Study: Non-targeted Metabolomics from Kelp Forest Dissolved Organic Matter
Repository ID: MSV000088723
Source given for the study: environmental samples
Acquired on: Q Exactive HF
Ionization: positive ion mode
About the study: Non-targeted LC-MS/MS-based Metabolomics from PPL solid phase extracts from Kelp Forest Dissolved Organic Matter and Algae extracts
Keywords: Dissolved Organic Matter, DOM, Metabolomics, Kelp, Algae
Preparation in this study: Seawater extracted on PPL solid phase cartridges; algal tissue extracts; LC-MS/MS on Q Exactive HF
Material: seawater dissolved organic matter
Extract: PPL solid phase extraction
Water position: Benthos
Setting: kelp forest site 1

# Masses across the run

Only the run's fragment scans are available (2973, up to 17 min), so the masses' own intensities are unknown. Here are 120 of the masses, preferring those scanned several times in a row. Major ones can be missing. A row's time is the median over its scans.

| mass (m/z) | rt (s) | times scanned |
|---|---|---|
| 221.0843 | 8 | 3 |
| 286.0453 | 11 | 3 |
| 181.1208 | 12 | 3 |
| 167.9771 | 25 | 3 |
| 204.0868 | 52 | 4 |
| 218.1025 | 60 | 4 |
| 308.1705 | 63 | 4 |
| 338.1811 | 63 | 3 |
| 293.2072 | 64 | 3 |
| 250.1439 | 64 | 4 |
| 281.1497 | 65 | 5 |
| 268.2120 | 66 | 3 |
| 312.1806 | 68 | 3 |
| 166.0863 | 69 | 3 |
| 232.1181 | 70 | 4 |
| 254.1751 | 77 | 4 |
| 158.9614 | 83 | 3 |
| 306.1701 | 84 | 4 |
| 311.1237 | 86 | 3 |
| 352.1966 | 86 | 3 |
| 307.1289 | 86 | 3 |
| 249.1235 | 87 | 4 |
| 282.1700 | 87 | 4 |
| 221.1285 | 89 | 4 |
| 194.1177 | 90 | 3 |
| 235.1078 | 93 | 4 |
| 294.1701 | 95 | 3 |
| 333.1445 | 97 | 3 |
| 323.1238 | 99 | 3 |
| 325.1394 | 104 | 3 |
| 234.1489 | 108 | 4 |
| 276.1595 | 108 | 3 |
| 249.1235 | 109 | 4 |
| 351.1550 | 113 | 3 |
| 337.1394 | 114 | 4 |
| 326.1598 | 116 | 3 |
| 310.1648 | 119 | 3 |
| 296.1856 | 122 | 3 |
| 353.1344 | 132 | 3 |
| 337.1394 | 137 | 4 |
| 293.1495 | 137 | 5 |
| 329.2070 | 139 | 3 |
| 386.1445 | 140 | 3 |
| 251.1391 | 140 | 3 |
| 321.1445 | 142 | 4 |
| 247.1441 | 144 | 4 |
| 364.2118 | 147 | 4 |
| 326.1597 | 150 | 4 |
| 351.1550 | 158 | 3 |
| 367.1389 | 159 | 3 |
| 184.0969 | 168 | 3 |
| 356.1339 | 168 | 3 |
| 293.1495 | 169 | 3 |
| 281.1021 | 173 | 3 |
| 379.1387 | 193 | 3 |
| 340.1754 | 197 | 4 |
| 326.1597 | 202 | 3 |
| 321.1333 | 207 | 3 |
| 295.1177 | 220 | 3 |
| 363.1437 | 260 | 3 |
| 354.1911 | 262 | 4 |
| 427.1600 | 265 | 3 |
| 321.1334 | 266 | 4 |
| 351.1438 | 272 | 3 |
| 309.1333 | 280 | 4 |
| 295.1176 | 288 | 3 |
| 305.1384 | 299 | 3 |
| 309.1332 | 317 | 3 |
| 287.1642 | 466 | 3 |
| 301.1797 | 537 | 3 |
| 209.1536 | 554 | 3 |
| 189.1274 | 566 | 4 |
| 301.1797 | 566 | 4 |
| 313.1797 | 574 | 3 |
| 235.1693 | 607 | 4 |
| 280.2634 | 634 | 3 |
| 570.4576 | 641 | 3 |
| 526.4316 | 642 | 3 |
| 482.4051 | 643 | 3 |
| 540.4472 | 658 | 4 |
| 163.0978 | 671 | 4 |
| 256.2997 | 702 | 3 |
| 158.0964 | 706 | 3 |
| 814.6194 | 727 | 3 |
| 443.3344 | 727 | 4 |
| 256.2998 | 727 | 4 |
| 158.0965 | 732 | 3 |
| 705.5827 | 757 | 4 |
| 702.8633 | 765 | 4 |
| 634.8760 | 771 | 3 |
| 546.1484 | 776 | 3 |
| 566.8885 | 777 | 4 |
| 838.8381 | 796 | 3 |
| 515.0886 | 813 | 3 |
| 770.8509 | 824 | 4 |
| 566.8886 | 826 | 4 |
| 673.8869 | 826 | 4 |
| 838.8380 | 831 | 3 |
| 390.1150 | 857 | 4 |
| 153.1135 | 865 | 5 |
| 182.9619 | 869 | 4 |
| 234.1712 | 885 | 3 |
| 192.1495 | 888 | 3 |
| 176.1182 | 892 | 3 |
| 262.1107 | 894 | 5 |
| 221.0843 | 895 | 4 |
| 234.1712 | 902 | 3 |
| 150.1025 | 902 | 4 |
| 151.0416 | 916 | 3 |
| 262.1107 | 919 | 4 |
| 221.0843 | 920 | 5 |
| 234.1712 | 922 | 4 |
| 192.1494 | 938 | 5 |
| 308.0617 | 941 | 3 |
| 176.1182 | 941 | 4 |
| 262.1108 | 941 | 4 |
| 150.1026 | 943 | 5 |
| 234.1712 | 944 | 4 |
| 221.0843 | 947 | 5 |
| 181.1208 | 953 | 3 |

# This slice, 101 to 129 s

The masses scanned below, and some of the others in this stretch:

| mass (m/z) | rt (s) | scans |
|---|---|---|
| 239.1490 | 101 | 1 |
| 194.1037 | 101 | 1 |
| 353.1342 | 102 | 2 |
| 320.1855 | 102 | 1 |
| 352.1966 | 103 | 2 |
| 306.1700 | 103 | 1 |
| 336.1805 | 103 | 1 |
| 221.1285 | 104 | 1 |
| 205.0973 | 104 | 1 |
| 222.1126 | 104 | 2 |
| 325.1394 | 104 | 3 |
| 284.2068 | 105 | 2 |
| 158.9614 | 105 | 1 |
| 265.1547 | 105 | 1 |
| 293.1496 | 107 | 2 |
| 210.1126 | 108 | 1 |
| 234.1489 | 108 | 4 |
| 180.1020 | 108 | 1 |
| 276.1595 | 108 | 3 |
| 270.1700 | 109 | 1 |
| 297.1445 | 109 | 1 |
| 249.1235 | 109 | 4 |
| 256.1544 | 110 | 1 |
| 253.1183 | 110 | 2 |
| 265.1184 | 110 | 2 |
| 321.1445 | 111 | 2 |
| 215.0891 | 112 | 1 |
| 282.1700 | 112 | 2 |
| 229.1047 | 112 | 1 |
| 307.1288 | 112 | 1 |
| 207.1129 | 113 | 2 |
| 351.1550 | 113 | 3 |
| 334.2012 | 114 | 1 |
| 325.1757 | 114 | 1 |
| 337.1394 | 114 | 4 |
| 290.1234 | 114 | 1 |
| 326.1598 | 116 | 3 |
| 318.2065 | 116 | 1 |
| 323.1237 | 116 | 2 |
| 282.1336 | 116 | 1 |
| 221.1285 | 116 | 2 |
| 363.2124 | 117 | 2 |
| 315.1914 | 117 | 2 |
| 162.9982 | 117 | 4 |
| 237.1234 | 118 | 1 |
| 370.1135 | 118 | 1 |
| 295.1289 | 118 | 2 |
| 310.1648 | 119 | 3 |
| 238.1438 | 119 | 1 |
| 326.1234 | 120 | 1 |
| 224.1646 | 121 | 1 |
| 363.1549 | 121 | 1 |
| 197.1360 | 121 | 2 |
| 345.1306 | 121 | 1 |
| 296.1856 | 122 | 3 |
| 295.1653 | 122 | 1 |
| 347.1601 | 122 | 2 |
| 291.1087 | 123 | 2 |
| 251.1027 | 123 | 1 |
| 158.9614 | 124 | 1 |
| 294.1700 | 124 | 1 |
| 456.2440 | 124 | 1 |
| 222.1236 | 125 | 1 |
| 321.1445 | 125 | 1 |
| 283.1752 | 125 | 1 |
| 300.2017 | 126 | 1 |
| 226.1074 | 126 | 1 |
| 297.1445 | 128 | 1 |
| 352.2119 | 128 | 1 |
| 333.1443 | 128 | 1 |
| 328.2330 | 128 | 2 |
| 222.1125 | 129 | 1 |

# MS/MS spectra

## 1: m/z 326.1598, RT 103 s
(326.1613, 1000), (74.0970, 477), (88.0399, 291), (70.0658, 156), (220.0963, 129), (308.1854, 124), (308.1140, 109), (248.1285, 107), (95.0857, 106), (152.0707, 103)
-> C16H24NO6+; most likely C16H23NO6 as [M+H]+. No structure assigned. (p = 0.71).
Peak formulas, by exact mass:
m/z 326.1613 precursor
m/z 248.1285 C14H18NO3+
m/z 152.0707 C8H10NO2+
m/z 95.0857 C7H11+
m/z 88.0399 C3H6NO2+
m/z 74.0970 C4H12N+
m/z 70.0658 C4H8N+

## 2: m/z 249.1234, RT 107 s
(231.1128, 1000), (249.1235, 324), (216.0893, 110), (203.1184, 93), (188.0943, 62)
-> Ion formula C13H17N2O3+; adduct and structure open. (p = 1.00).
Peak formulas, by exact mass:
m/z 249.1235 precursor
m/z 231.1128 C13H15N2O2+
m/z 216.0893 C12H12N2O2+•
m/z 203.1184 C12H15N2O+

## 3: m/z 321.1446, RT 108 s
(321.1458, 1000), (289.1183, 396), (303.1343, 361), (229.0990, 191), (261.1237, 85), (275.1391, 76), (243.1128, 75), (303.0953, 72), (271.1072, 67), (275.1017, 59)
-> Ion formula C16H21N2O5+; adduct and structure open. (p = 0.99).
Peak formulas, by exact mass:
m/z 321.1458 precursor
m/z 303.1343 C16H19N2O4+
m/z 289.1183 C15H17N2O4+
m/z 275.1391 C15H19N2O3+
m/z 261.1237 C14H17N2O3+
m/z 243.1128 C14H15N2O2+

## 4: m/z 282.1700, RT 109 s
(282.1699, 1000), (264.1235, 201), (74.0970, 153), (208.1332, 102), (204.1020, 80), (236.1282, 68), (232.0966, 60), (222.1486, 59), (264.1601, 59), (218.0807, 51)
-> Ion formula C15H24NO4+; adduct and structure open. (p = 0.99).
Peak formulas, by exact mass:
m/z 282.1699 precursor
m/z 264.1601 C15H22NO3+
m/z 236.1282 C13H18NO3+
m/z 222.1486 C13H20NO2+
m/z 208.1332 C12H18NO2+
m/z 204.1020 C12H14NO2+
m/z 74.0970 C4H12N+

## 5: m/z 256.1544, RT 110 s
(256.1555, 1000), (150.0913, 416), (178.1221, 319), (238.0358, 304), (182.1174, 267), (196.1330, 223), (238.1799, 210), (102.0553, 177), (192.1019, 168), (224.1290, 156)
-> Ion formula C13H22NO4+; adduct and structure open. (p = 0.97).
Peak formulas, by exact mass:
m/z 256.1555 precursor
m/z 224.1290 C12H18NO3+
m/z 196.1330 C11H18NO2+
m/z 192.1019 C11H14NO2+
m/z 182.1174 C10H16NO2+
m/z 150.0913 C9H12NO+
m/z 102.0553 C4H8NO2+

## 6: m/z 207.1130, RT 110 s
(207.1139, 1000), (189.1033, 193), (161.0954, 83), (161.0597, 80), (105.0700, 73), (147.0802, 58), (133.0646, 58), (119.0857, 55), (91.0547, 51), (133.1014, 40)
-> Ion formula C11H15N2O2+; adduct and structure open. (p = 0.98).
Peak formulas, by exact mass:
m/z 207.1139 precursor
m/z 189.1033 C11H13N2O+
m/z 161.0597 C10H9O2+
m/z 147.0802 C10H11O+
m/z 133.1014 C10H13+
m/z 133.0646 C9H9O+
m/z 119.0857 C9H11+
m/z 105.0700 C8H9+
m/z 91.0547 C7H7+

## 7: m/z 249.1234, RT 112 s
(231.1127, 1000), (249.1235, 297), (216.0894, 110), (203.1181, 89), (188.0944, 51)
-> C13H17N2O3+; most likely C13H16N2O3 as [M+H]+. No structure assigned. (p = 0.74).
Peak formulas, by exact mass:
m/z 249.1235 precursor
m/z 231.1127 C13H15N2O2+
m/z 216.0894 C12H12N2O2+•
m/z 203.1181 C12H15N2O+
Candidates for C13H16N2O3 [M+H]+, with the chance of each:
CC1=C(N2CC2)C(=O)C(CCO)=C(N2CC2)C1=O 0.07
Cc1c(CO)c2c(n1C)C(=O)C=C(N(C)C)C2=O 0.07
not listed 0.86

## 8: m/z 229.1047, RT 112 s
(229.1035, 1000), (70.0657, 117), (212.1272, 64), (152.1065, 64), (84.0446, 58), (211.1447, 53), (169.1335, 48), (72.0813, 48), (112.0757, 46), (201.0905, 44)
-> Low-mass fragments fit 112.0757 C6H10NO+, 84.0446 C4H6NO+, 72.0813 C4H10N+, 70.0657 C4H8N+. Commonly read as 84.0446 (glutamate or glutamine fragment), 70.0657 (proline immonium), though other structures fit. No confident formula. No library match.

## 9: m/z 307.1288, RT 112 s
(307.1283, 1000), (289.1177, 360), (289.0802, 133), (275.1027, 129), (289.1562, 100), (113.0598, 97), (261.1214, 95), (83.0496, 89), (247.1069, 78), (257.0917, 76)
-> C15H19N2O5+; most likely C15H18N2O5 as [M+H]+. No structure assigned.

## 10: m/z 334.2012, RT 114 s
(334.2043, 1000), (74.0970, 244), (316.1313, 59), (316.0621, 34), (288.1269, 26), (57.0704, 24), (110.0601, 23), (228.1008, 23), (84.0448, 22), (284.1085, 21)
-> Candidate ion formulas, none certain: C19H28NO4+ 0.88. Top candidate: [M+H]+ of C19H27NO4. Assuming C19H28NO4+: fragments: 110.0601 C6H8NO+, 84.0448 C4H6NO+, 74.0970 C4H12N+, 57.0704 C4H9+. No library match.

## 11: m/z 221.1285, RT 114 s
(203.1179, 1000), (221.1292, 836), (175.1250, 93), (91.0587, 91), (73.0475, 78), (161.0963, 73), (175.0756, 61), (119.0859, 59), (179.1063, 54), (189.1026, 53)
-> C12H17N2O2+; most likely C12H16N2O2 as [M+H]+. No structure assigned. (p = 0.85).
Peak formulas, by exact mass:
m/z 221.1292 precursor
m/z 203.1179 C12H15N2O+
m/z 189.1026 C11H13N2O+
m/z 179.1063 C11H15O2+
m/z 175.0756 C11H11O2+
m/z 161.0963 C11H13O+
m/z 119.0859 C9H11+

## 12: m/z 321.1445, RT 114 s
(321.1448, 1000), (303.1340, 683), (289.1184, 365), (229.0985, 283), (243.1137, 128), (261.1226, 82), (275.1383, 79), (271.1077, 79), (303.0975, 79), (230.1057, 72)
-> Ion formula C16H21N2O5+; adduct and structure open. (p = 0.99).
Peak formulas, by exact mass:
m/z 321.1448 precursor
m/z 303.1340 C16H19N2O4+
m/z 289.1184 C15H17N2O4+
m/z 271.1077 C15H15N2O3+
m/z 243.1137 C14H15N2O2+
m/z 230.1057 C13H14N2O2+•
m/z 229.0985 C13H13N2O2+

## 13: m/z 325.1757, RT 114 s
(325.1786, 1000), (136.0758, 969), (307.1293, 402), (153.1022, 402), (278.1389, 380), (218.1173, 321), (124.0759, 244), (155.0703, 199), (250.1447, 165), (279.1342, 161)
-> Best ion formula, uncertain: C16H25N2O5+. (p = 0.60).
Peak formulas, by exact mass:
m/z 325.1786 precursor
m/z 279.1342 C14H19N2O4+
m/z 278.1389 C15H20NO4+
m/z 250.1447 C14H20NO3+
m/z 218.1173 C13H16NO2+
m/z 155.0703 C8H11O3+
m/z 153.1022 C8H13N2O+
m/z 136.0758 C8H10NO+
m/z 124.0759 C7H10NO+

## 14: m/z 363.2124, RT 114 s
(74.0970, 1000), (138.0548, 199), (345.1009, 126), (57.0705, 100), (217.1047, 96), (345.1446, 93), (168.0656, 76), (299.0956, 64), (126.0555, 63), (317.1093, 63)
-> Low-mass fragments fit 126.0555 C6H8NO2+, 74.0970 C4H12N+. Candidate ion formulas, none certain: C16H31N2O7+ 0.11. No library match.

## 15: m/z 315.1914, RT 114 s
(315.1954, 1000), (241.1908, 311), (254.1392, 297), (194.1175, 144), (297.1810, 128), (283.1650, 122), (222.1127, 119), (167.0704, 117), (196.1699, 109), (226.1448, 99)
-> Losses from the precursor: H2O to 297.1810, CH4O to 283.1650, C2H2O3 to 241.1908. No confident formula. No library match.

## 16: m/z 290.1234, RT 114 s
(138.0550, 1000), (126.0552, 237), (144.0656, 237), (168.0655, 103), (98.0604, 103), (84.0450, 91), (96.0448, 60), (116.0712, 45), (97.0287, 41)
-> Ion formula C12H20NO7+; adduct and structure open. (p = 1.00).
Peak formulas, by exact mass:
m/z 168.0655 C8H10NO3+
m/z 144.0656 C6H10NO3+
m/z 138.0550 C7H8NO2+
m/z 126.0552 C6H8NO2+
m/z 116.0712 C5H10NO2+
m/z 98.0604 C5H8NO+
m/z 97.0287 C5H5O2+
m/z 96.0448 C5H6NO+
m/z 84.0450 C4H6NO+

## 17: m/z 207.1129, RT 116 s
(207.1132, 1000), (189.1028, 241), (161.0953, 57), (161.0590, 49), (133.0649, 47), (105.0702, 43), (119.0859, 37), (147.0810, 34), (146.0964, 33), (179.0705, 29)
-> Ion formula C11H15N2O2+; adduct and structure open. (p = 0.98).
Peak formulas, by exact mass:
m/z 207.1132 precursor
m/z 189.1028 C11H13N2O+
m/z 147.0810 C10H11O+
m/z 146.0964 C10H12N+
m/z 133.0649 C9H9O+
m/z 119.0859 C9H11+
m/z 105.0702 C8H9+

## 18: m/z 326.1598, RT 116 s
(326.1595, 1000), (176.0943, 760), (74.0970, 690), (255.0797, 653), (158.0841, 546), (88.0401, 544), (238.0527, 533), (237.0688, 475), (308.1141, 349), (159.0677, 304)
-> Ion formula C16H24NO6+; adduct and structure open. This scan alone may not settle the call.

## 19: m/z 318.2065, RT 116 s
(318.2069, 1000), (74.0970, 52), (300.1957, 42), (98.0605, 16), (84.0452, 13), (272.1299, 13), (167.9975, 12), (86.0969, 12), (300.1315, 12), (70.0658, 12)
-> Best ion formula, uncertain: C19H28NO3+. (p = 0.75).
Peak formulas, by exact mass:
m/z 318.2069 precursor
m/z 300.1957 C19H26NO2+
m/z 98.0605 C5H8NO+
m/z 86.0969 C5H12N+
m/z 84.0452 C4H6NO+
m/z 74.0970 C4H12N+
m/z 70.0658 C4H8N+

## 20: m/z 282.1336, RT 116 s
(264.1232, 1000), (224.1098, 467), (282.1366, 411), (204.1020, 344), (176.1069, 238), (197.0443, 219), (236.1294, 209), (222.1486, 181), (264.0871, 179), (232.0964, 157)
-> C14H20NO5+; most likely C14H19NO5 as [M+H]+. No structure assigned. (p = 0.82).
Peak formulas, by exact mass:
m/z 282.1366 precursor
m/z 264.1232 C14H18NO4+
m/z 236.1294 C13H18NO3+
m/z 204.1020 C12H14NO2+
m/z 197.0443 C9H9O5+
m/z 176.1069 C11H14NO+

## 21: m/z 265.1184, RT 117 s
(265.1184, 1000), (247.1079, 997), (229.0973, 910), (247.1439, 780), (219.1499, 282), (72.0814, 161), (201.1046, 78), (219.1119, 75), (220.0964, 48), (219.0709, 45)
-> Ion formula C13H17N2O4+; adduct and structure open. (p = 0.99).
Peak formulas, by exact mass:
m/z 265.1184 precursor
m/z 247.1079 C13H15N2O3+
m/z 229.0973 C13H13N2O2+
m/z 72.0814 C4H10N+

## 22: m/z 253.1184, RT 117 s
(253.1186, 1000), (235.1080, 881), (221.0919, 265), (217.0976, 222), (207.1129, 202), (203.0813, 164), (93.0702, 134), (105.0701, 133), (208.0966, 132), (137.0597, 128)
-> Ion formula C12H17N2O4+; adduct and structure open. (p = 0.95).
Peak formulas, by exact mass:
m/z 253.1186 precursor
m/z 235.1080 C12H15N2O3+
m/z 221.0919 C11H13N2O3+
m/z 217.0976 C12H13N2O2+
m/z 208.0966 C11H14NO3+
m/z 207.1129 C11H15N2O2+
m/z 203.0813 C11H11N2O2+
m/z 137.0597 C8H9O2+
m/z 105.0701 C8H9+
m/z 93.0702 C7H9+
Candidates for C12H16N2O4 [M+H]+, with the chance of each:
CCC1(C2=CC(O)CCC2)C(=O)NC(=O)NC1=O 0.19
3-ethyl-2,5-pyrazinedipropanoic acid, CCc1nc(CCC(=O)O)cnc1CCC(=O)O 0.06
3-Hydroxyhexobarbital, CN1C(=O)N(O)C(=O)C(C)(C2=CCCCC2)C1=O 0.06
CN1C(=O)NC(=O)C(C)(C2=CC(O)CCC2)C1=O 0.05
3-[4-(2,5-dioxopyrrolidin-3-yl)butyl]pyrrolidine-2,5-dione, O=C1CC(CCCCC2CC(=O)NC2=O)C(=O)N1 0.05
not listed 0.59

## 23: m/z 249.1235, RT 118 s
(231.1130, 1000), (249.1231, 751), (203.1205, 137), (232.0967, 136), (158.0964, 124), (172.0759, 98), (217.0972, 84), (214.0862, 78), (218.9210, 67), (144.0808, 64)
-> Ion formula C13H17N2O3+; adduct and structure open. (p = 1.00).
Peak formulas, by exact mass:
m/z 249.1231 precursor
m/z 232.0967 C13H14NO3+
m/z 231.1130 C13H15N2O2+
m/z 217.0972 C12H13N2O2+
m/z 214.0862 C13H12NO2+
m/z 172.0759 C11H10NO+
m/z 158.0964 C11H12N+
m/z 144.0808 C10H10N+

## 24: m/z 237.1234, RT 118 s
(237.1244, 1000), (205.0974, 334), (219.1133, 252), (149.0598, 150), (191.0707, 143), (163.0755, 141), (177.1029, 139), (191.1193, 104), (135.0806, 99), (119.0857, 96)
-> C12H17N2O3+; most likely C12H16N2O3 as [M+H]+. No structure assigned. (p = 0.84).
Peak formulas, by exact mass:
m/z 237.1244 precursor
m/z 219.1133 C12H15N2O2+
m/z 205.0974 C11H13N2O2+
m/z 191.1193 C11H15N2O+
m/z 191.0707 C11H11O3+
m/z 177.1029 C10H13N2O+
m/z 163.0755 C10H11O2+
m/z 149.0598 C9H9O2+
m/z 135.0806 C9H11O+
m/z 119.0857 C9H11+

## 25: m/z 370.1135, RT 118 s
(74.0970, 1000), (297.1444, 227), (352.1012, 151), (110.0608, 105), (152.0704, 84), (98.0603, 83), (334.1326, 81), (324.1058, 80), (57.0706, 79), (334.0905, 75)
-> Low-mass fragments fit 110.0608 C6H8NO+, 98.0603 C5H8NO+, 74.0970 C4H12N+. No confident formula. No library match.

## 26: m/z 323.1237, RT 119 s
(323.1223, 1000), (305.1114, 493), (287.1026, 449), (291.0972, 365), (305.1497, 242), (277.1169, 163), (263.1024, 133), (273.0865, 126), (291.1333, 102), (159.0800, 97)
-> Losses from the precursor: CH4O to 291.0972, 2 H2O to 287.1026, C2H4O2 to 263.1024. No confident formula. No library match.

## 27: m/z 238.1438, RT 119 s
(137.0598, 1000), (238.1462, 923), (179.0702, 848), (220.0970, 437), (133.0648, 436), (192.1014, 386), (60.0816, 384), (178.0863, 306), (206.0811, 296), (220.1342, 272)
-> C13H20NO3+; most likely C13H19NO3 as [M+H]+. No structure assigned. (p = 0.89).
Peak formulas, by exact mass:
m/z 238.1462 precursor
m/z 220.1342 C13H18NO2+
m/z 179.0702 C10H11O3+
m/z 178.0863 C10H12NO2+
m/z 137.0598 C8H9O2+
m/z 133.0648 C9H9O+
m/z 60.0816 C3H10N+

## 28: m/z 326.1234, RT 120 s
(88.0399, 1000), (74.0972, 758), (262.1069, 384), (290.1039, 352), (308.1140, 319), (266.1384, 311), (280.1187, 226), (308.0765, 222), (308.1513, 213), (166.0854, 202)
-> C15H20NO7+; most likely C15H19NO7 as [M+H]+. No structure assigned. (p = 0.91).
Peak formulas, by exact mass:
m/z 308.1140 C15H18NO6+
m/z 290.1039 C15H16NO5+
m/z 280.1187 C14H18NO5+
m/z 88.0399 C3H6NO2+
m/z 74.0972 C4H12N+

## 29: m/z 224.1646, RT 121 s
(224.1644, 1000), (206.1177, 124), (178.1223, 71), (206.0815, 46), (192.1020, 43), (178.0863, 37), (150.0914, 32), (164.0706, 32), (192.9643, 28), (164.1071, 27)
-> Best ion formula, uncertain: C13H22NO2+.

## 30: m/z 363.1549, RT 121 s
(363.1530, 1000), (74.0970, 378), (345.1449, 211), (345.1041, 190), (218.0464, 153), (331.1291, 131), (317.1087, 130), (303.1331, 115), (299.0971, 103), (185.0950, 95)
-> Losses from the precursor: H2O to 345.1449, CH4O to 331.1291. Low-mass fragments fit 74.0970 C4H12N+. No confident formula. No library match.

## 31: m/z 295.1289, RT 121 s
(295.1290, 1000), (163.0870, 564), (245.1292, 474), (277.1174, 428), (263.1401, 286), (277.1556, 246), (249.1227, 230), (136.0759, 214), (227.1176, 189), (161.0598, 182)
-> C14H19N2O5+; most likely C14H18N2O5 as [M+H]+. No structure assigned. (p = 0.82).
Peak formulas, by exact mass:
m/z 295.1290 precursor
m/z 163.0870 C9H11N2O+
m/z 161.0598 C10H9O2+
m/z 136.0759 C8H10NO+
Candidates for C14H18N2O5 [M+H]+, with the chance of each:
NC(=O)CCC(NC(Cc1ccccc1)C(=O)O)C(=O)O 0.14
not listed 0.86

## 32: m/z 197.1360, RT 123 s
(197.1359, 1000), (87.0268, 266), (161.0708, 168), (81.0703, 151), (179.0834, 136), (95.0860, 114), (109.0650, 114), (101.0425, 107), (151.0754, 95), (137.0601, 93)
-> Low-mass fragments fit 95.0860 C7H11+, 81.0703 C6H9+. No confident formula. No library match.

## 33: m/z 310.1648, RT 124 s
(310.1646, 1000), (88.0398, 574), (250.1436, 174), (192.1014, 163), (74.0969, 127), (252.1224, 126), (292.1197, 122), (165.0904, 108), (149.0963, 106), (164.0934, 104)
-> Ion formula C16H24NO5+; adduct and structure open. (p = 1.00).
Peak formulas, by exact mass:
m/z 310.1646 precursor
m/z 250.1436 C14H20NO3+
m/z 192.1014 C11H14NO2+
m/z 149.0963 C10H13O+
m/z 88.0398 C3H6NO2+
m/z 74.0969 C4H12N+

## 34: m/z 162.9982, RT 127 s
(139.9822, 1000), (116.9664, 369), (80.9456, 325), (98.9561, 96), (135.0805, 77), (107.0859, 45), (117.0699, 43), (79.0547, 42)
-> Likely inorganic or metal-containing ion. This scan alone may not settle the call. (p = 0.78)

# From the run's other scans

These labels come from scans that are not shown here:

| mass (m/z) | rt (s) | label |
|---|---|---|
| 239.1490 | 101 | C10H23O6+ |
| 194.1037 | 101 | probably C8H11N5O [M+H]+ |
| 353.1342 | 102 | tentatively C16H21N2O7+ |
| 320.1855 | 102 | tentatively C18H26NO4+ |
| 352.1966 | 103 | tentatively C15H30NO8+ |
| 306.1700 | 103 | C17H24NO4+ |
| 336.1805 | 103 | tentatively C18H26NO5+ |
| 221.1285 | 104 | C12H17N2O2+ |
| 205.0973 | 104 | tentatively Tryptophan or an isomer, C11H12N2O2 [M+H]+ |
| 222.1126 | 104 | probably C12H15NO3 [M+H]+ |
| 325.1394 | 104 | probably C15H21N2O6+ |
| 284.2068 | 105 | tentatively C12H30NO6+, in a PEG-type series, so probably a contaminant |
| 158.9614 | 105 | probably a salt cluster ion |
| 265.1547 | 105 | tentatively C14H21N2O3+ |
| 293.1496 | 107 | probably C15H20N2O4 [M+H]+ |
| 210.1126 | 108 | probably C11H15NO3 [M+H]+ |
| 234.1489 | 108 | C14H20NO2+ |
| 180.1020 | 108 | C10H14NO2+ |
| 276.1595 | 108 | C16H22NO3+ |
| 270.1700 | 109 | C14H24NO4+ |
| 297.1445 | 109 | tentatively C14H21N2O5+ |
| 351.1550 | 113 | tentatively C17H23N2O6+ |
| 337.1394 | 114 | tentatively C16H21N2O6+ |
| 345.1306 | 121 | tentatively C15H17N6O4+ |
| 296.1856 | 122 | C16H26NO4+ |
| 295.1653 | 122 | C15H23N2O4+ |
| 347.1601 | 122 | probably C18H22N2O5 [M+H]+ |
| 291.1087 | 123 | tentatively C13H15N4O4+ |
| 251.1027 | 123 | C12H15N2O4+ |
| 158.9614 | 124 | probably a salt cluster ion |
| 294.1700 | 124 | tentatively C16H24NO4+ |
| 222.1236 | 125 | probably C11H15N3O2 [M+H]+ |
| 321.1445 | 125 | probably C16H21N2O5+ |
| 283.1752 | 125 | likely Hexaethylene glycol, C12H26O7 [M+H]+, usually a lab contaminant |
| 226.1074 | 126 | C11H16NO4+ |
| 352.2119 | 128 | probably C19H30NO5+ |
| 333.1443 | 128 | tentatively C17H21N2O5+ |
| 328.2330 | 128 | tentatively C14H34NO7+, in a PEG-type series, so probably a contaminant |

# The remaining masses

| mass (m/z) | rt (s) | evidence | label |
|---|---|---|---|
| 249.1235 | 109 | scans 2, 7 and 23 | probably C13H16N2O3 [M+H]+ |
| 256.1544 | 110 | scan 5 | C13H22NO4+ |
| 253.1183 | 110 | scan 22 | C12H17N2O4+ |
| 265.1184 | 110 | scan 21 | C13H17N2O4+ |
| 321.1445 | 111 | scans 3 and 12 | C16H21N2O5+ |
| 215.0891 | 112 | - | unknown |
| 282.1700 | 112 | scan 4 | C15H24NO4+ |
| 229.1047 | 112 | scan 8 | unknown |
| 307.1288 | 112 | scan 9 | probably C15H18N2O5 [M+H]+ |
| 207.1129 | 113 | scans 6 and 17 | C11H15N2O2+ |
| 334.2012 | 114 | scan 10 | unknown |
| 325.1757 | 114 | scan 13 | tentatively C16H25N2O5+ |
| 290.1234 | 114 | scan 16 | C12H20NO7+ |
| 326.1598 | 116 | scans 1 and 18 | probably C16H23NO6 [M+H]+ |
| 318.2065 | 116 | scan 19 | tentatively C19H28NO3+ |
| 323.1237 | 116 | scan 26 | unknown |
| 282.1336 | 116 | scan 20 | probably C14H19NO5 [M+H]+ |
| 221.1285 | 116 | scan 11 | probably C12H16N2O2 [M+H]+ |
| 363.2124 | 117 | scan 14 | unknown |
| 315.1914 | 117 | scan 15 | unknown |
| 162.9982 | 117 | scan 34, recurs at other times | probably an inorganic or metal-containing ion (perhaps background, or a peak's tail) |
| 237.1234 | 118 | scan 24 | probably C12H16N2O3 [M+H]+ |
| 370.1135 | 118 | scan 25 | unknown |
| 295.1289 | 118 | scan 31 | probably C14H18N2O5 [M+H]+ |
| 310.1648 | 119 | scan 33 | C16H24NO5+ |
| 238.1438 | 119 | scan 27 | probably C13H19NO3 [M+H]+ |
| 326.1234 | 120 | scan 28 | probably C15H19NO7 [M+H]+ |
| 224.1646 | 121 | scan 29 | tentatively C13H22NO2+ |
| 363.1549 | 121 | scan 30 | unknown |
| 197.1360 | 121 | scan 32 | unknown |
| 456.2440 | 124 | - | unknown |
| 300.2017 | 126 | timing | probably [M+NH4]+ of the molecule that gives 283.1752 (likely Hexaethylene glycol), usually a lab contaminant |
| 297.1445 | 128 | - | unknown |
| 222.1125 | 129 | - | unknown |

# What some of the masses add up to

- At 125 s, 2 masses probably come from one molecule, likely Hexaethylene glycol (C12H26O7), usually a lab contaminant: 283.1752 [M+H]+ and 300.2017 [M+NH4]+.